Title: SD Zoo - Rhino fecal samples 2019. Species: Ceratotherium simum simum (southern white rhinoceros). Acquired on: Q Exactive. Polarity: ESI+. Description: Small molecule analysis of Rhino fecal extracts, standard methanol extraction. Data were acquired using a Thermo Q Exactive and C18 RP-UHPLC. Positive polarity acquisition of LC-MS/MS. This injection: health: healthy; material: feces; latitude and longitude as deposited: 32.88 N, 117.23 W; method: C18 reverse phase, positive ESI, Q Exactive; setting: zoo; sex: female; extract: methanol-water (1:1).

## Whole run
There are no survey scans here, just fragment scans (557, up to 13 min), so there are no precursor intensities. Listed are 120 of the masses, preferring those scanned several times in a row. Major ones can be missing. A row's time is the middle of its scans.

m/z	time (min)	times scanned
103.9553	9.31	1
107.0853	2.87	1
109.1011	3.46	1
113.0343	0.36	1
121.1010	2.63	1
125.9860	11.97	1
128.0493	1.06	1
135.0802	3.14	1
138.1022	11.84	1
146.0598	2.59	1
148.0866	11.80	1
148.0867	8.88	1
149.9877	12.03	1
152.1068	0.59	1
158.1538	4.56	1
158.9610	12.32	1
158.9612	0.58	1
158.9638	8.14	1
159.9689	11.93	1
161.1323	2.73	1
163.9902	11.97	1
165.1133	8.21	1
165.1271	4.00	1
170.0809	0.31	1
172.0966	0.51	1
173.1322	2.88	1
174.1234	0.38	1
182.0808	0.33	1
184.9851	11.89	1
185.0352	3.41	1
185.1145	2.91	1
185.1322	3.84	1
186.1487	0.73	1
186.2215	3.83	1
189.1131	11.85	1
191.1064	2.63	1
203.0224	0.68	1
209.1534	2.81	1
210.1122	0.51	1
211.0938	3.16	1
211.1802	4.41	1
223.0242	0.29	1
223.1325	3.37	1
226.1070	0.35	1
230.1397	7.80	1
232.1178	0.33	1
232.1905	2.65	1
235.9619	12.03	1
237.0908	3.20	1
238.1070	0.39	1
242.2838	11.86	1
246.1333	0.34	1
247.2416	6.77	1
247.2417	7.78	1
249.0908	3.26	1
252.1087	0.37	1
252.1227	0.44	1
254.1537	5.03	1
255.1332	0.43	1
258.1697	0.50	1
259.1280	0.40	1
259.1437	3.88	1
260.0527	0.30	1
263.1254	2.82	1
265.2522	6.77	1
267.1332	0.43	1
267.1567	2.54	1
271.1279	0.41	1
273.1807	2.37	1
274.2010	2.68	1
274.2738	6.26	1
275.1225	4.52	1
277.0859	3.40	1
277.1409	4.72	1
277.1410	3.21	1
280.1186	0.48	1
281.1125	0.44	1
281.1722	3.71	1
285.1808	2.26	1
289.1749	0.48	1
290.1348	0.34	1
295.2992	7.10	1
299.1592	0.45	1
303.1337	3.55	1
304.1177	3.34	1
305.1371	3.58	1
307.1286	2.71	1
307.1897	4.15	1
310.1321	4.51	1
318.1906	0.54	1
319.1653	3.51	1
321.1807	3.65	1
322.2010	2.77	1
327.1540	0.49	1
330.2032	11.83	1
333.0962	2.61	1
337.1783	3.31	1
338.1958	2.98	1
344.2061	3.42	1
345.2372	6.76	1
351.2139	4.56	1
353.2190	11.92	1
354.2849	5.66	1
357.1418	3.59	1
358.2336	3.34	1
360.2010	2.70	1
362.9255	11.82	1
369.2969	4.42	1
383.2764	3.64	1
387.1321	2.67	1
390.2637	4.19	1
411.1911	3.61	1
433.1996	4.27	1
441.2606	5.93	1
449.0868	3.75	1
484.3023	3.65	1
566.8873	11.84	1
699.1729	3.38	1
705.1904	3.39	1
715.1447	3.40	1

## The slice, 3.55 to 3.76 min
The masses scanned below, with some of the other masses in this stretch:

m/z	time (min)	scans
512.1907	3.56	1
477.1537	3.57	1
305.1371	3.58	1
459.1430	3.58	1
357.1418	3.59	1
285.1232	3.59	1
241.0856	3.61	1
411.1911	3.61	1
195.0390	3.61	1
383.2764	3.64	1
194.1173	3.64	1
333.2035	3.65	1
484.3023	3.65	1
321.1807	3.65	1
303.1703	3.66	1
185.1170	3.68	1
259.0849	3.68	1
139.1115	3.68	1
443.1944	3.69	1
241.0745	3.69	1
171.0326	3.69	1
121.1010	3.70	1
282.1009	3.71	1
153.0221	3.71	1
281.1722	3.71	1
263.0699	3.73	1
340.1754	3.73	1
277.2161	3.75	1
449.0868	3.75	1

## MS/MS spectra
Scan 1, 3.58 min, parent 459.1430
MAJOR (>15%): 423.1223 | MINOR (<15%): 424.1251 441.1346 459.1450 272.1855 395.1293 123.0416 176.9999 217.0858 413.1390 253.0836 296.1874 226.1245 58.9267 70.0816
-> Precursor loses 2 H2O to 423.1223. Tentative composition C27H23O7+. Another ion of the same compound would help confirm this.

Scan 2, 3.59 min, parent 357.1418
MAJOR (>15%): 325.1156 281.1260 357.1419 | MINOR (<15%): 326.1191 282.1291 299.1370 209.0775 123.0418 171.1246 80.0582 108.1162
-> Precursor loses CH4O to 325.1156. Assigned product ions: 325.1156 C16H18N2NaO4+, 281.1260 C15H18N2NaO2+. Ion C17H22N2NaO5+, likely [M+Na]+ of C17H22N2O5; structure open. Likely class: Carboxylic acids and derivatives.

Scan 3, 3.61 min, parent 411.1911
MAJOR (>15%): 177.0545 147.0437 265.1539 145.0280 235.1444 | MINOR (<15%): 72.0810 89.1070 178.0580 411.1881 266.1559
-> Fragment formulas: 265.1539 C14H21N2O3+, 177.0545 C10H9O3+, 147.0437 C9H7O2+. Likely COc1cc(C=CC(=O)NCCCCNC(=O)C=Cc2ccc(O)cc2)ccc1O (C23H26N2O5, [M+H]+). Likely class: Cinnamic acids and derivatives.
Structure candidates for C23H26N2O5 [M+H]+, most likely first:
  0.72 COc1cc(C=CC(=O)NCCCCNC(=O)C=Cc2ccc(O)cc2)ccc1O
  0.04 Coumaroyl feruloylputrescine, COc1cc(C=CC(=O)N(CCCCN)C(=O)C=Cc2ccc(O)cc2)ccc1O
  0.24 something else

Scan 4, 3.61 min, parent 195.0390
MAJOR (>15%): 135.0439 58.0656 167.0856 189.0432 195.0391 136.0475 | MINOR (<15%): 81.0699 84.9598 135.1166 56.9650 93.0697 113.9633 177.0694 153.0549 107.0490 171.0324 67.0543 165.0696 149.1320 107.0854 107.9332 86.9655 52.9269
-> No formula scored well. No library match.

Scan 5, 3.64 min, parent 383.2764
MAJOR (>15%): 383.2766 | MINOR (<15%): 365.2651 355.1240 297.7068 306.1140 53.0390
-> Precursor loses H2O to 365.2651. Fragments: 365.2651 C20H38NaO4+, 53.0390 C4H5+. Tentative composition C20H40NaO5+.

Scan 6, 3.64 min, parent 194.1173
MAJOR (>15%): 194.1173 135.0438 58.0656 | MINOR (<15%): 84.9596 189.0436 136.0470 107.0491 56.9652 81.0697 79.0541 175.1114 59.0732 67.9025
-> Precursor loses C3H9N to 135.0438. Assigned product ions: 135.0438 C8H7O2+, 107.0491 C7H7O+, 58.0656 C3H8N+. Tentatively (4-carboxyphenyl)methyl-trimethylazanium, C[N+](C)(C)Cc1ccc(C(=O)O)cc1 (C11H16NO2, [M]+).
Structure candidates for C11H16NO2 [M]+, most likely first:
  0.56 (4-carboxyphenyl)methyl-trimethylazanium, C[N+](C)(C)Cc1ccc(C(=O)O)cc1
  0.06 (3-carboxyphenyl)methyl-trimethylazanium, C[N+](C)(C)Cc1cccc(C(=O)O)c1
  0.38 something else

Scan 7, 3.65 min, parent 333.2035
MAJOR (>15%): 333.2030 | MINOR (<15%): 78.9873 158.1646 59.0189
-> Tentative composition C18H30NaO4+. A better scan would help confirm this.

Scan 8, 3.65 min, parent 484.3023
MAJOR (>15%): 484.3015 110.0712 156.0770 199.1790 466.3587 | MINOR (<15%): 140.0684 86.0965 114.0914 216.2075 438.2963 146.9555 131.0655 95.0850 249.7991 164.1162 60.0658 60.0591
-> Precursor loses CH2O2 to 438.2963. Ion C24H42N3O7+, likely [M+H]+ of C24H41N3O7; structure open. Likely class: Carboxylic acids and derivatives. A better scan would help confirm this.

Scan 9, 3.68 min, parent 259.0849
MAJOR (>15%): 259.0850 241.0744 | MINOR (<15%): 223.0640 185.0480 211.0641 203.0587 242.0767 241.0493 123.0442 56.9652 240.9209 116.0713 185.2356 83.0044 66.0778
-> Likely metal adduct ion.

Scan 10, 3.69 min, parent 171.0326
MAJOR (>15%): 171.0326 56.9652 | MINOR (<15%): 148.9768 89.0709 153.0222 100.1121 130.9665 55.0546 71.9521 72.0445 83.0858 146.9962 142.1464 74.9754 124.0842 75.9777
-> Low-mass fragments fit 55.0546 C4H7+. No formula scored well. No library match.

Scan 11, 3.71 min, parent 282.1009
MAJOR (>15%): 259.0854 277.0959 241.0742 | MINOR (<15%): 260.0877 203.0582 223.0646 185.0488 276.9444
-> Likely metal adduct ion.

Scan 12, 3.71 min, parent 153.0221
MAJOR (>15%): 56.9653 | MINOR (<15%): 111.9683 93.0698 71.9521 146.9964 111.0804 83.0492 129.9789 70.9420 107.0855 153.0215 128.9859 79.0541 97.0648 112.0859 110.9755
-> Likely inorganic or metal-containing ion.

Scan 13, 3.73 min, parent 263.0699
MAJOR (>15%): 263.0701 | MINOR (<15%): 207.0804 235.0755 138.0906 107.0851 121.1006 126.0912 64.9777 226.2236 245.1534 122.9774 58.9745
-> Precursor loses CO to 235.0755. Ion formula C17H11O3+; adduct and structure open. A better scan would help confirm this.

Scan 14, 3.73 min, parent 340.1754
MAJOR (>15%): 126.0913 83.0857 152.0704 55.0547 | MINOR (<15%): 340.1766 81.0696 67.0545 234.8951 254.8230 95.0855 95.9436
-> Assigned ions: 152.0704 C8H10NO2+, 126.0913 C7H12NO+, 83.0857 C6H11+, 81.0696 C6H9+, 67.0545 C5H7+, 55.0547 C4H7+. Tentative composition C17H26NO6+.

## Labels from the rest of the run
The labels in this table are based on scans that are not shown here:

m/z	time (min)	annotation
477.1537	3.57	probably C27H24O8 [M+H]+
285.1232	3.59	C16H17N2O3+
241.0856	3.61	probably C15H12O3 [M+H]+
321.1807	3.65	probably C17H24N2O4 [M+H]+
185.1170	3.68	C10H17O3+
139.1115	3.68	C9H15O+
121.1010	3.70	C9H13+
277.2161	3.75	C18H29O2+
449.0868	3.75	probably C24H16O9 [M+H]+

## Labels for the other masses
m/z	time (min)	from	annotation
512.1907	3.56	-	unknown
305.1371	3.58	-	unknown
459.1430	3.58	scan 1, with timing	probably [M+H-H2O]+ of the molecule that gives 477.1537 (C27H24O8)
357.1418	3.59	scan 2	probably C17H22N2O5 [M+Na]+
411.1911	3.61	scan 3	likely COc1cc(C=CC(=O)NCCCCNC(=O)C=Cc2ccc(O)cc2)ccc1O, C23H26N2O5 [M+H]+
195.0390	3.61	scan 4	unknown
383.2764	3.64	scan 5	tentatively C20H40NaO5+
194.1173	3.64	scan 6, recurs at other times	tentatively (4-carboxyphenyl)methyl-trimethylazanium, C11H16NO2 [M]+, usually a lab contaminant (perhaps background, or a peak's tail)
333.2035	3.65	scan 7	tentatively C18H30NaO4+
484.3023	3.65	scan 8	probably C24H41N3O7 [M+H]+
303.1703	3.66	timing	probably [M+H-H2O]+ of the molecule that gives 321.1807 (C17H24N2O4)
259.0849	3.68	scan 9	probably a metal adduct ion
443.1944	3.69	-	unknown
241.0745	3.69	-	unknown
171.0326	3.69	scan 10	unknown
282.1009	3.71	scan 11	probably a metal adduct ion
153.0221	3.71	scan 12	probably an inorganic or metal-containing ion
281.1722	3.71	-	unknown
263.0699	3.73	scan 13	probably C17H11O3+
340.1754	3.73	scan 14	tentatively C17H26NO6+

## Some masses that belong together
- At 3.57 min, 2 masses probably come from one molecule, C27H24O8: 477.1537 [M+H]+ and 459.1430 [M+H-H2O]+.
- At 3.65 min, 2 masses probably come from one molecule, C17H24N2O4: 321.1807 [M+H]+ and 303.1703 [M+H-H2O]+.